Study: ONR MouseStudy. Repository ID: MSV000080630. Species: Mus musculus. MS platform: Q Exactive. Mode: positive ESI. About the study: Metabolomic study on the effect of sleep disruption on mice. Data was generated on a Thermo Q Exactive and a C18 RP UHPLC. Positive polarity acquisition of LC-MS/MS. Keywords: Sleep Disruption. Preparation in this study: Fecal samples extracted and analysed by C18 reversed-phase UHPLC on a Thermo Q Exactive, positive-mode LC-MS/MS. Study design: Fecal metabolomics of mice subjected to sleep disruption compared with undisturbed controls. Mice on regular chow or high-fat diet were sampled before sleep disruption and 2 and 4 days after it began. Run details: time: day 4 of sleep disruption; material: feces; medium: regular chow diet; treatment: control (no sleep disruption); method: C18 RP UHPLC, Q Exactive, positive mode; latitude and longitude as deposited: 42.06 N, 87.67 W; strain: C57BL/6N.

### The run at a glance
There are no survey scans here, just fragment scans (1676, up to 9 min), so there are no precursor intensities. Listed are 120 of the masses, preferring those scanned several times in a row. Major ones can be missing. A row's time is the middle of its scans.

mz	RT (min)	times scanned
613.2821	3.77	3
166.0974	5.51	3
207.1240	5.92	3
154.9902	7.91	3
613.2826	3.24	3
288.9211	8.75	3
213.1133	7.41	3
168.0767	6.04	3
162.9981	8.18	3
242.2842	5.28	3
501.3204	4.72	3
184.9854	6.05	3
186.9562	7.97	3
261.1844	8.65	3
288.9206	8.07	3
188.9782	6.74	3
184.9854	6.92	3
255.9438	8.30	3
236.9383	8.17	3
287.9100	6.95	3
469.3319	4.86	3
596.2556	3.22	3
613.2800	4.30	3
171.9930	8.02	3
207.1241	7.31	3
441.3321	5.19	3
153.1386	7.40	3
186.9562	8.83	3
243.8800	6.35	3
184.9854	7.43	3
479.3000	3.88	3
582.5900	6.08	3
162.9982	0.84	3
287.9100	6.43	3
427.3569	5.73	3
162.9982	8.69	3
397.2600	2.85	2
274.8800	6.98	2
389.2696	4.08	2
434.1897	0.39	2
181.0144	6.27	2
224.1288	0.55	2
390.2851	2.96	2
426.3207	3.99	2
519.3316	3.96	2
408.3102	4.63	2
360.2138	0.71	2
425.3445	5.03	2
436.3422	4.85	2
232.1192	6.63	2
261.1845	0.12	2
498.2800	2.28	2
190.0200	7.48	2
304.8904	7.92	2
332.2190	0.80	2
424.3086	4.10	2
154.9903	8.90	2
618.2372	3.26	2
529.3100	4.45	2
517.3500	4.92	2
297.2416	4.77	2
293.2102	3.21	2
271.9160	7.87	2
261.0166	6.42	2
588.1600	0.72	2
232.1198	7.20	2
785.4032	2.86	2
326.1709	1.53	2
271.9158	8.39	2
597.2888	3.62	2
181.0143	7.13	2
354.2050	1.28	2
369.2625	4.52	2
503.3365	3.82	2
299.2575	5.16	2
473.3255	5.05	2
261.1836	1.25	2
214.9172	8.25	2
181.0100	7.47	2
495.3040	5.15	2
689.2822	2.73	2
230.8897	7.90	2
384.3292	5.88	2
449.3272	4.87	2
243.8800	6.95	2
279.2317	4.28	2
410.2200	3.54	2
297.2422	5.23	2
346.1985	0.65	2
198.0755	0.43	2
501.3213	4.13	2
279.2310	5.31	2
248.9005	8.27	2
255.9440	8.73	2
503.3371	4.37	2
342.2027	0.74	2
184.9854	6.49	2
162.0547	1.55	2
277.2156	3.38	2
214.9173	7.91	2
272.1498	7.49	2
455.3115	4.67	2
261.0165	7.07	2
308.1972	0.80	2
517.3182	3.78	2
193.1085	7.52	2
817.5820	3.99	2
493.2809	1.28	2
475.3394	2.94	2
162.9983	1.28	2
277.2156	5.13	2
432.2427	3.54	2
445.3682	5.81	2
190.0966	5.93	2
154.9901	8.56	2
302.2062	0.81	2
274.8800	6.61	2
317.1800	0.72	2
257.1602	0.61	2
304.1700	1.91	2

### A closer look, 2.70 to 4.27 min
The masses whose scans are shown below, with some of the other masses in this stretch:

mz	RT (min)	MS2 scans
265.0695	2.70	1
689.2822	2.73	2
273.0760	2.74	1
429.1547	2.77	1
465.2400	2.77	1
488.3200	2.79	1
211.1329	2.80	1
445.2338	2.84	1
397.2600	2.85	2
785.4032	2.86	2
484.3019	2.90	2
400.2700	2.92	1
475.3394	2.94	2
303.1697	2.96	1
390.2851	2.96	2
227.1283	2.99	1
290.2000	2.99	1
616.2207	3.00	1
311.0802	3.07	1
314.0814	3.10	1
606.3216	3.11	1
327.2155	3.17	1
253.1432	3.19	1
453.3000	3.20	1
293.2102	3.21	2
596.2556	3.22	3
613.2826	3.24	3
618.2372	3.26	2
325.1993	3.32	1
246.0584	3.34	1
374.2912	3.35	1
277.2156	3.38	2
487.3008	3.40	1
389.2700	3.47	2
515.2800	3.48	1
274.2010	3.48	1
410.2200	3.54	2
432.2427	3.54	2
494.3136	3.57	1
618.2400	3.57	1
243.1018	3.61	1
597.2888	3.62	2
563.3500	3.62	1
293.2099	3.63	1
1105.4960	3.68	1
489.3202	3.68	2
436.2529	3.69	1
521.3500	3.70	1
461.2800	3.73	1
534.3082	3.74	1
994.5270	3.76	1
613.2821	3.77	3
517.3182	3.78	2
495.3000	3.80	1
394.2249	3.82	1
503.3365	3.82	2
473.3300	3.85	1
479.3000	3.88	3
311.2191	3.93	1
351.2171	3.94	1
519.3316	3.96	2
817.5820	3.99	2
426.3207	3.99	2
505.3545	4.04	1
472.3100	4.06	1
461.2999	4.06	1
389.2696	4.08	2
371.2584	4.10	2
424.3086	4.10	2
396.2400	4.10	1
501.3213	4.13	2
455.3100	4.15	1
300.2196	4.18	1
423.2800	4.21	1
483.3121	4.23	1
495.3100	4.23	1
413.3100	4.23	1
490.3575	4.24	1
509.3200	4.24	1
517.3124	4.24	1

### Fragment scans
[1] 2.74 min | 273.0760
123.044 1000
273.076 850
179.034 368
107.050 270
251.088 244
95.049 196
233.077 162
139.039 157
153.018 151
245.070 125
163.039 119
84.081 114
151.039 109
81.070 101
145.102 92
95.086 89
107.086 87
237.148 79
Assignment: Low-mass fragments fit 84.081 C5H10N+.

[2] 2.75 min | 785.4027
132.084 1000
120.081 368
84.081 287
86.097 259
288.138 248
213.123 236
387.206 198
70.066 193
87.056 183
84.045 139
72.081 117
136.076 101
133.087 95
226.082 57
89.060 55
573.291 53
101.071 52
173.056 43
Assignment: Ion C38H57N8O8S+, likely [M+H]+ of C38H56N8O8S; structure open. This scan alone may not settle the call. Estimated probability 0.73.
Peaks:
- 70.066 C4H8N+
- 72.081 C4H10N+
- 84.045 C4H6NO+
- 84.081 C5H10N+
- 86.097 C5H12N+
- 87.056 C3H7N2O+
- 101.071 C4H9N2O+
- 120.081 C8H10N+
- 132.084 C6H14NS+
- 136.076 C8H10NO+
- 173.056 C6H9N2O4+

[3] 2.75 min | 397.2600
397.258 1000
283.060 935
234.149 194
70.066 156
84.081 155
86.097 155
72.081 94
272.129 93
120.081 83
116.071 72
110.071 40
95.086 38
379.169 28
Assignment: Low-mass fragments fit 120.081 C8H10N+, 116.071 C5H10NO2+, 86.097 C5H12N+, 84.081 C5H10N+, 72.081 C4H10N+, 70.066 C4H8N+.

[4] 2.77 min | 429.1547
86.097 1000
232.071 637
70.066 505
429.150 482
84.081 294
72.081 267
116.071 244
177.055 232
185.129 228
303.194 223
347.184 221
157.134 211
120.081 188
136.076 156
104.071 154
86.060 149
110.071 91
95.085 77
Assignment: Low-mass fragments fit 157.134 C8H17N2O+, 120.081 C8H10N+, 116.071 C5H10NO2+, 104.071 C4H10NO2+, 95.085 C7H11+, 86.097 C5H12N+, 86.060 C4H8NO+, 84.081 C5H10N+, 72.081 C4H10N+, 70.066 C4H8N+.

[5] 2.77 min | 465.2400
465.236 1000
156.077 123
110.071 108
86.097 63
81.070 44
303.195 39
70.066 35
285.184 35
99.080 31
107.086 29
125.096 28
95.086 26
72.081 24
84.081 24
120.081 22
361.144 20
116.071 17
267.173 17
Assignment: Low-mass fragments fit 120.081 C8H10N+, 116.071 C5H10NO2+, 107.086 C8H11+, 95.086 C7H11+, 86.097 C5H12N+, 84.081 C5H10N+, 81.070 C6H9+, 72.081 C4H10N+, 70.066 C4H8N+.

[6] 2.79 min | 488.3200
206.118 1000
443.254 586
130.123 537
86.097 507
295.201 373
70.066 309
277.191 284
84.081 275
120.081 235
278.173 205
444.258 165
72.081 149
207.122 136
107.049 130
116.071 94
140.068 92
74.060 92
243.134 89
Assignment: Low-mass fragments fit 120.081 C8H10N+, 116.071 C5H10NO2+, 86.097 C5H12N+, 84.081 C5H10N+, 74.060 C3H8NO+, 72.081 C4H10N+, 70.066 C4H8N+.

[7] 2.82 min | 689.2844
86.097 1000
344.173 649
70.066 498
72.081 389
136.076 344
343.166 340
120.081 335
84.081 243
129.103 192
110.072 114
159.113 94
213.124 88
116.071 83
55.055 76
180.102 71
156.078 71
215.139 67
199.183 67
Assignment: Low-mass fragments fit 120.081 C8H10N+, 116.071 C5H10NO2+, 86.097 C5H12N+, 84.081 C5H10N+, 72.081 C4H10N+, 70.066 C4H8N+, 55.055 C4H7+.

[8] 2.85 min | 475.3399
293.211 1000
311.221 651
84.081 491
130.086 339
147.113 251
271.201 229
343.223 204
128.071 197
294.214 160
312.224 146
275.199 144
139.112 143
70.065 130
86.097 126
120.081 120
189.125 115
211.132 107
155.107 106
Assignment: Ion formula probably C24H47N2O7+. Estimated probability 0.59.
Peaks:
- 70.065 C4H8N+
- 84.081 C5H10N+
- 86.097 C5H12N+
- 120.081 C8H10N+
- 128.071 C6H10NO2+
- 130.086 C6H12NO2+
- 139.112 C9H15O+
- 147.113 C6H15N2O2+
- 155.107 C9H15O2+
- 211.132 C12H19O3+
- 271.201 C14H27N2O3+
- 311.221 C18H31O4+
- 343.223 C17H31N2O5+

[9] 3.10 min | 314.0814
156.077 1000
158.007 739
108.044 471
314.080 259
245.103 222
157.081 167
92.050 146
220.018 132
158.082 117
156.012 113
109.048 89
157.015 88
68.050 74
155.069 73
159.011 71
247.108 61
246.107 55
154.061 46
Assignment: Low-mass fragments fit 158.082 C7H12NO3+, 92.050 C6H6N+, 68.050 C4H6N+.

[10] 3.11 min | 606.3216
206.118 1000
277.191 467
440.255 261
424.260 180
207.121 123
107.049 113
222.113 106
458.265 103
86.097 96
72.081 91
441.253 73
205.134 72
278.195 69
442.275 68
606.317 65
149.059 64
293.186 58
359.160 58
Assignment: Ion formula probably C34H44N3O7+. Estimated probability 0.62.
Ranked candidates for C34H43N3O7 [M+H]+:
- 6% O=C(CCc1ccc(O)cc1)NCCCCN(CCCNC(=O)CCc1ccc(O)cc1)C(=O)CCc1ccc(O)c(O)c1 (in silico)
- 4% O=C(CCc1ccc(O)c(O)c1)NCCCCN(CCCNC(=O)CCc1ccc(O)cc1)C(=O)CCc1ccc(O)cc1 (in silico)
- 90% not listed
Peaks:
- 72.081 C4H10N+
- 86.097 C5H12N+
- 107.049 C7H7O+
- 149.059 C9H9O2+
- 205.134 C12H17N2O+
- 206.118 C12H16NO2+
- 222.113 C12H16NO3+
- 277.191 C16H25N2O2+
- 293.186 C16H25N2O3+
- 359.160 C19H23N2O5+
- 424.260 C25H34N3O3+
- 440.255 C25H34N3O4+
- 441.253 C29H33N2O2+
- 442.275 C30H36NO2+
- 458.265 C25H36N3O5+
- 606.317 C34H44N3O7+ (precursor)

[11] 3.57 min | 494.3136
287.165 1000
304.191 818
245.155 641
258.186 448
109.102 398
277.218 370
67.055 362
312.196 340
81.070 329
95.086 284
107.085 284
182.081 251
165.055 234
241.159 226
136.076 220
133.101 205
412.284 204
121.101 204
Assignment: Ion C27H44NO7+, likely [M+H]+ of C27H43NO7; structure open. This scan alone may not settle the call. Estimated probability 0.77.
Peaks:
- 67.055 C5H7+
- 81.070 C6H9+
- 95.086 C7H11+
- 107.085 C8H11+
- 109.102 C8H13+
- 121.101 C9H13+
- 133.101 C10H13+
- 136.076 C8H10NO+
- 165.055 C9H9O3+
- 182.081 C9H12NO3+
- 241.159 C17H21O+
- 245.155 C16H21O2+
- 258.186 C17H24NO+
- 277.218 C18H29O2+
- 287.165 C18H23O3+
- 304.191 C18H26NO3+
- 412.284 C26H38NO3+

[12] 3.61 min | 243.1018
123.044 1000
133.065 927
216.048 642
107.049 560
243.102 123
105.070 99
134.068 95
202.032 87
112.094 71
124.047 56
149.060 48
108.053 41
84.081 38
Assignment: Likely Equol, Oc1ccc(C2COc3cc(O)ccc3C2)cc1 (C15H14O3, [M+H]+). Estimated probability 0.88.
Ranked candidates for C15H14O3 [M+H]+:
- 88% Equol, Oc1ccc(C2COc3cc(O)ccc3C2)cc1
- 12% not listed
Peaks:
- 105.070 C8H9+
- 107.049 C7H7O+ hydroxybenzyl
- 123.044 C7H7O2+
- 133.065 C9H9O+
- 149.060 C9H9O2+ (piece *C1COc2cc(O)ccc2C1)
- 243.102 C15H15O3+ (precursor)

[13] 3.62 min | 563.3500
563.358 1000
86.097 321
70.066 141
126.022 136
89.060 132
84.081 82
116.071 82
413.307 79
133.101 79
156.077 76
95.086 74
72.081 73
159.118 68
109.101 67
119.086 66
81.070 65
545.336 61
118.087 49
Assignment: Low-mass fragments fit 133.101 C10H13+, 119.086 C9H11+, 118.087 C5H12NO2+, 116.071 C5H10NO2+, 109.101 C8H13+, 95.086 C7H11+, 89.060 C4H9O2+, 86.097 C5H12N+, 84.081 C5H10N+, 81.070 C6H9+, 72.081 C4H10N+, 70.066 C4H8N+.

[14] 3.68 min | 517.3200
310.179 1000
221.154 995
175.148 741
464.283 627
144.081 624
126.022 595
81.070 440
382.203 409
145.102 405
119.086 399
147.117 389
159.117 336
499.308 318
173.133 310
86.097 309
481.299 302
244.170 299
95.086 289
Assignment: Losses from the precursor: H2O to 499.308, 2 H2O to 481.299. Low-mass fragments fit 173.133 C13H17+, 159.117 C12H15+, 147.117 C11H15+, 145.102 C11H13+, 144.081 C10H10N+, 119.086 C9H11+, 95.086 C7H11+, 86.097 C5H12N+, 81.070 C6H9+.

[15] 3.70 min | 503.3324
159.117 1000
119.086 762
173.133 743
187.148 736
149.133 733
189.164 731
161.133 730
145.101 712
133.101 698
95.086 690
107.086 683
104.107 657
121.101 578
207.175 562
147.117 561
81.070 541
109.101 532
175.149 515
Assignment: Ranked ion formulas (unconfirmed): C25H47N2O8+, score 0.17. Low-mass fragments fit 173.133 C13H17+, 161.133 C12H17+, 159.117 C12H15+, 149.133 C11H17+, 147.117 C11H15+, 145.101 C11H13+, 133.101 C10H13+, 121.101 C9H13+, 119.086 C9H11+, 109.101 C8H13+, 107.086 C8H11+, 104.107 C5H14NO+, 95.086 C7H11+, 81.070 C6H9+.

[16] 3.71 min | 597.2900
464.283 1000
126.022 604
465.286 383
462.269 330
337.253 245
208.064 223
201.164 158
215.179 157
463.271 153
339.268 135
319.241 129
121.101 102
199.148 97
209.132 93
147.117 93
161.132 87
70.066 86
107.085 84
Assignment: [M+NH4]+ of C26H45NO9S2; a weak lead is Taurochenodeoxycholic acid 3-sulfate, CC(CCC(=O)NCCS(=O)(=O)O)C1CCC2C3C(O)CC4CC(OS(=O)(=O)O)CCC4(C)C3CCC12C or something close to it. Estimated probability 0.58.
Ranked candidates for C26H45NO9S2 [M+NH4]+:
- 18% Taurochenodeoxycholic acid 3-sulfate, CC(CCC(=O)NCCS(=O)(=O)O)C1CCC2C3C(O)CC4CC(OS(=O)(=O)O)CCC4(C)C3CCC12C
- 4% Taurochenodeoxycholic acid 7-sulfate, CC(CCC(=O)NCCS(=O)(=O)O)C1CCC2C3C(OS(=O)(=O)O)CC4CC(O)CCC4(C)C3CCC12C
- 78% not listed
Peaks:
- 70.066 C4H8N+
- 107.085 C8H11+
- 121.101 C9H13+
- 126.022 C2H8NO3S+
- 147.117 C11H15+
- 161.132 C12H17+
- 199.148 C15H19+
- 201.164 C15H21+
- 208.064 C7H14NO4S+
- 215.179 C16H23+
- 339.268 C24H35O+

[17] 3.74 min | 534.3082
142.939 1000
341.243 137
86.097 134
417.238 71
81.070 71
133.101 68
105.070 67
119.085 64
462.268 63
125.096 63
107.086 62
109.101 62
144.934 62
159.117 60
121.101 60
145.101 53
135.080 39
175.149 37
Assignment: Low-mass fragments fit 159.117 C12H15+, 145.101 C11H13+, 133.101 C10H13+, 121.101 C9H13+, 119.085 C9H11+, 109.101 C8H13+, 107.086 C8H11+, 105.070 C8H9+, 86.097 C5H12N+, 81.070 C6H9+.

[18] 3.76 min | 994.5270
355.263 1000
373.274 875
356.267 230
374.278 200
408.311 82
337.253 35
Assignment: Ion formula probably C48H84NO16S2+. Another ion of the same compound would help confirm this. Estimated probability 0.85.
Peaks:
- 355.263 C24H35O2+
- 373.274 C24H37O3+
- 408.311 C24H42NO4+

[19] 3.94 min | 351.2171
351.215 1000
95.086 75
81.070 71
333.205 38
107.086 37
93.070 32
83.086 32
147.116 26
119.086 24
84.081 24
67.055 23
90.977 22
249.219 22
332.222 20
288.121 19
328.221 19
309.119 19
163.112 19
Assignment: Low-mass fragments fit 147.116 C11H15+, 119.086 C9H11+, 107.086 C8H11+, 95.086 C7H11+, 93.070 C7H9+, 84.081 C5H10N+, 83.086 C6H11+, 81.070 C6H9+, 67.055 C5H7+.

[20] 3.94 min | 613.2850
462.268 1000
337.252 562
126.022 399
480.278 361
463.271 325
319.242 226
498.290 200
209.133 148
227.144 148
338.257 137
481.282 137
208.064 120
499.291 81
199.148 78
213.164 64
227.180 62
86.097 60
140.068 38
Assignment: [M+NH4]+ of C26H45NO10S2; a weak lead is 3-Sulfocholyltaurine, CC(CCC(=O)NCCS(=O)(=O)O)C1CCC2C3C(O)CC4CC(OS(=O)(=O)O)CCC4(C)C3CC(O)C12C or something close to it. Estimated probability 0.52.
Ranked candidates for C26H45NO10S2 [M+NH4]+:
- 28% 3-Sulfocholyltaurine, CC(CCC(=O)NCCS(=O)(=O)O)C1CCC2C3C(O)CC4CC(OS(=O)(=O)O)CCC4(C)C3CC(O)C12C
- 14% CC(CCC(=O)NCCS(=O)(=O)O)C1CCC2C3C(OS(=O)(=O)O)CC4CC(O)CCC4(C)C3CC(O)C12C
- 3% CC(CCC(=O)NCCS(=O)(=O)O)C1CCC2C3C(O)CC4CC(O)CCC4(C)C3CC(OS(=O)(=O)O)C12C (in silico)
- 55% not listed
Peaks:
- 86.097 C5H12N+
- 126.022 C2H8NO3S+
- 199.148 C15H19+
- 208.064 C7H14NO4S+
- 213.164 C16H21+
- 227.144 C16H19O+
- 227.180 C17H23+
- 480.278 C22H42NO10+
- 498.290 C23H48NO6S2+

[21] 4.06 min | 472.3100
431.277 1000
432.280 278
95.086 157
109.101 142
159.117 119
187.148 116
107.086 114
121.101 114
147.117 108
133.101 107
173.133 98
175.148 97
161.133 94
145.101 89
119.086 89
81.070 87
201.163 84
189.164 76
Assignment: Low-mass fragments fit 173.133 C13H17+, 161.133 C12H17+, 159.117 C12H15+, 147.117 C11H15+, 145.101 C11H13+, 133.101 C10H13+, 121.101 C9H13+, 119.086 C9H11+, 109.101 C8H13+, 107.086 C8H11+, 95.086 C7H11+, 81.070 C6H9+.

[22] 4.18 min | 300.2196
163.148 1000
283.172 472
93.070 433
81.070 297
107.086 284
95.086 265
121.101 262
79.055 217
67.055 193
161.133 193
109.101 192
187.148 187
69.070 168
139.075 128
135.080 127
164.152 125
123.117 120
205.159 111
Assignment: Low-mass fragments fit 163.148 C12H19+, 123.117 C9H15+, 121.101 C9H13+, 109.101 C8H13+, 107.086 C8H11+, 95.086 C7H11+, 93.070 C7H9+, 81.070 C6H9+, 79.055 C6H7+, 69.070 C5H9+, 67.055 C5H7+.

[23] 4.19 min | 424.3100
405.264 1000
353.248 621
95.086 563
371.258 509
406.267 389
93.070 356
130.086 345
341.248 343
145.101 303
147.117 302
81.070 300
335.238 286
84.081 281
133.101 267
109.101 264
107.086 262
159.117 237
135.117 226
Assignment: Low-mass fragments fit 159.117 C12H15+, 147.117 C11H15+, 145.101 C11H13+, 135.117 C10H15+, 133.101 C10H13+, 109.101 C8H13+, 107.086 C8H11+, 95.086 C7H11+, 93.070 C7H9+, 84.081 C5H10N+, 81.070 C6H9+.

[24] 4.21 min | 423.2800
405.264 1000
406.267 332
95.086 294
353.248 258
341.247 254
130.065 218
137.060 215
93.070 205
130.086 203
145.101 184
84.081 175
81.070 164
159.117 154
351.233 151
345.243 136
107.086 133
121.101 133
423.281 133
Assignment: Low-mass fragments fit 159.117 C12H15+, 145.101 C11H13+, 130.065 C9H8N+, 121.101 C9H13+, 107.086 C8H11+, 95.086 C7H11+, 93.070 C7H9+, 84.081 C5H10N+, 81.070 C6H9+.

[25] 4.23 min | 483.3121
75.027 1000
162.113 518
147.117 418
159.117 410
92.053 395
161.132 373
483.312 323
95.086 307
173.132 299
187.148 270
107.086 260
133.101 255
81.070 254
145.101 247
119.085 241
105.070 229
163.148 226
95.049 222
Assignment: Ion formula probably C30H43O5+. Another ion of the same compound would help confirm this. Estimated probability 0.80.
Peaks:
- 81.070 C6H9+
- 95.049 C6H7O+
- 95.086 C7H11+
- 105.070 C8H9+
- 107.086 C8H11+
- 119.085 C9H11+
- 133.101 C10H13+
- 145.101 C11H13+
- 147.117 C11H15+
- 159.117 C12H15+
- 161.132 C12H17+
- 163.148 C12H19+
- 173.132 C13H17+
- 187.148 C14H19+
- 483.312 C30H43O5+ (precursor)

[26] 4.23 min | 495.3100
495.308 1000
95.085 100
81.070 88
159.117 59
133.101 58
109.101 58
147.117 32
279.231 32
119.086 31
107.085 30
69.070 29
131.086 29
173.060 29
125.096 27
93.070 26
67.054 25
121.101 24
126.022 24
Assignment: Low-mass fragments fit 159.117 C12H15+, 147.117 C11H15+, 133.101 C10H13+, 131.086 C10H11+, 121.101 C9H13+, 119.086 C9H11+, 109.101 C8H13+, 107.085 C8H11+, 95.085 C7H11+, 93.070 C7H9+, 81.070 C6H9+, 69.070 C5H9+, 67.054 C5H7+.

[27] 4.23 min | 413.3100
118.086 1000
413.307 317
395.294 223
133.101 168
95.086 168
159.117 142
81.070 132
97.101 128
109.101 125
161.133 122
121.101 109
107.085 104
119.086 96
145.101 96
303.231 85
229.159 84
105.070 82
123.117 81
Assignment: Ranked ion formulas (unconfirmed): C21H41N4O4+, score 0.14. Low-mass fragments fit 161.133 C12H17+, 159.117 C12H15+, 145.101 C11H13+, 133.101 C10H13+, 123.117 C9H15+, 121.101 C9H13+, 119.086 C9H11+, 118.086 C5H12NO2+, 109.101 C8H13+, 107.085 C8H11+, 105.070 C8H9+, 97.101 C7H13+, 95.086 C7H11+, 81.070 C6H9+.

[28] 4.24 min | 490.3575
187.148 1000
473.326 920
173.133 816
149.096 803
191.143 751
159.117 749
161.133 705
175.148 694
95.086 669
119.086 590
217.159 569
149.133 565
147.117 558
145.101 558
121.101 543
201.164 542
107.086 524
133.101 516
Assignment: Ranked ion formulas (unconfirmed): C26H52NO5S+, score 0.19. Low-mass fragments fit 173.133 C13H17+, 161.133 C12H17+, 159.117 C12H15+, 149.133 C11H17+, 147.117 C11H15+, 145.101 C11H13+, 133.101 C10H13+, 121.101 C9H13+, 119.086 C9H11+, 107.086 C8H11+, 95.086 C7H11+.

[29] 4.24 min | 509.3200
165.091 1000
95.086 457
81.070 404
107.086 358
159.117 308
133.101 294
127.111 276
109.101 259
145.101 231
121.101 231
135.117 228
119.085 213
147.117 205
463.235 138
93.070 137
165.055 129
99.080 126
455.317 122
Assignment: Ranked ion formulas (unconfirmed): C27H45N2O7+, score 0.11. Low-mass fragments fit 159.117 C12H15+, 147.117 C11H15+, 145.101 C11H13+, 135.117 C10H15+, 133.101 C10H13+, 121.101 C9H13+, 119.085 C9H11+, 109.101 C8H13+, 107.086 C8H11+, 95.086 C7H11+, 93.070 C7H9+, 81.070 C6H9+.

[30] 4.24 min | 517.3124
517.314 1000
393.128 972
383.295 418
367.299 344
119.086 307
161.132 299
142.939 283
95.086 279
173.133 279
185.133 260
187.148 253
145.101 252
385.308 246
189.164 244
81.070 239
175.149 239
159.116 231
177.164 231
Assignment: Ion formula probably C30H45O7+. This scan alone may not settle the call. Estimated probability 0.86.
Peaks:
- 81.070 C6H9+
- 95.086 C7H11+
- 119.086 C9H11+
- 145.101 C11H13+
- 159.116 C12H15+
- 161.132 C12H17+
- 173.133 C13H17+
- 175.149 C13H19+
- 177.164 C13H21+
- 185.133 C14H17+
- 187.148 C14H19+
- 189.164 C14H21+
- 367.299 C26H39O+
- 383.295 C26H39O2+
- 385.308 C26H41O2+
- 517.314 C30H45O7+ (precursor)

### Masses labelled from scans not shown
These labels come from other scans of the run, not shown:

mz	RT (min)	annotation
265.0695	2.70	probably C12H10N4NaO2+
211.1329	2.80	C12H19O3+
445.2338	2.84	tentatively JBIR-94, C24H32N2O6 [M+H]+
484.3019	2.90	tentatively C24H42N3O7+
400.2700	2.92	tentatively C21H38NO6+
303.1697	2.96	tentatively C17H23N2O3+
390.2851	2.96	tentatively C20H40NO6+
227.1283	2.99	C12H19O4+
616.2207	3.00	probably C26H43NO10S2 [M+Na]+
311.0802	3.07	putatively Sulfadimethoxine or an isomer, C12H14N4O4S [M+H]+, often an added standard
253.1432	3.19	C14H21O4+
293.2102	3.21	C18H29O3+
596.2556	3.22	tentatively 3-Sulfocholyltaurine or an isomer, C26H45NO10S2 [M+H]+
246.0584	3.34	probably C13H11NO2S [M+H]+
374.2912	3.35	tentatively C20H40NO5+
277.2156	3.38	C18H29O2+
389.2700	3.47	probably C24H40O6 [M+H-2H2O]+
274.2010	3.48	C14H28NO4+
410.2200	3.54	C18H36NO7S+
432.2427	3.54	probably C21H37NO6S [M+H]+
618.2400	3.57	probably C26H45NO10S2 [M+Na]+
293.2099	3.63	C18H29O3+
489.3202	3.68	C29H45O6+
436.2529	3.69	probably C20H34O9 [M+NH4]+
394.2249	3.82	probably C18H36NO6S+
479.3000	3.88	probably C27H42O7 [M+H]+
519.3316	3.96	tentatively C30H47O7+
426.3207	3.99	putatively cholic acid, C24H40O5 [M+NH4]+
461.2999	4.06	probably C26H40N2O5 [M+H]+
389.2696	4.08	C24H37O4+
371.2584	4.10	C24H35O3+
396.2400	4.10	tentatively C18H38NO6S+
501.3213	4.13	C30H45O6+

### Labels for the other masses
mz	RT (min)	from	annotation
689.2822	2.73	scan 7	unknown
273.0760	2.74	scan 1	unknown
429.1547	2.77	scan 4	unknown
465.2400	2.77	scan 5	unknown
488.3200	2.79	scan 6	unknown
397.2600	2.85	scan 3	unknown
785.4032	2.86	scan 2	probably C38H56N8O8S [M+H]+
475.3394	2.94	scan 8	tentatively C24H47N2O7+
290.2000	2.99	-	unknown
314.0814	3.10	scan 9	unknown
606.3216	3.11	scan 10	tentatively C34H44N3O7+
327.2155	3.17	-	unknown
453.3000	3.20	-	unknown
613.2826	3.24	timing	probably [M+NH4]+ of the molecule that gives 596.2556 (tentatively 3-Sulfocholyltaurine or an isomer)
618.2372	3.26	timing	probably [M+Na]+ of the molecule that gives 596.2556 (tentatively 3-Sulfocholyltaurine or an isomer)
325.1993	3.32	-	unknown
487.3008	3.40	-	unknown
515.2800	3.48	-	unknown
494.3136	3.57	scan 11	probably C27H43NO7 [M+H]+
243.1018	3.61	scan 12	likely Equol, C15H14O3 [M+H]+
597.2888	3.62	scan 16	tentatively Taurochenodeoxycholic acid 3-sulfate or an isomer, C26H45NO9S2 [M+NH4]+
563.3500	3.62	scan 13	unknown
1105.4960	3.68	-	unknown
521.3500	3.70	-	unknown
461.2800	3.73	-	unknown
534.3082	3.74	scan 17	unknown
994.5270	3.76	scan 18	tentatively C48H84NO16S2+
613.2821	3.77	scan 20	tentatively 3-Sulfocholyltaurine or an isomer, C26H45NO10S2 [M+NH4]+
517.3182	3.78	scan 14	unknown
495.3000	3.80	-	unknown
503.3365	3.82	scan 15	unknown
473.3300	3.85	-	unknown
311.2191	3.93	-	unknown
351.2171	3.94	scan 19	unknown
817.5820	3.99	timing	probably [2M+H]+ of the molecule that gives 426.3207 (putatively cholic acid)
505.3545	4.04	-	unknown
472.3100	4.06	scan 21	unknown
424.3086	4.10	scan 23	unknown
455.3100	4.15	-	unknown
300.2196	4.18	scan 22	unknown
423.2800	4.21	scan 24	unknown
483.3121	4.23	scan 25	tentatively C30H43O5+
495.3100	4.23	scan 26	unknown
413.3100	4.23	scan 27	unknown
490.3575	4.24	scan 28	unknown
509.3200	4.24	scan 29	unknown
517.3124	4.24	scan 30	tentatively C30H45O7+

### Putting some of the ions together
- At 3.22 min, 3 masses probably come from one molecule, tentatively 3-Sulfocholyltaurine or an isomer (C26H45NO10S2): 596.2556 [M+H]+, 618.2372 [M+Na]+ and 613.2826 [M+NH4]+.
- At 3.99 min, 2 masses probably come from one molecule, putatively cholic acid (C24H40O5): 426.3207 [M+NH4]+ and 817.5820 [2M+H]+.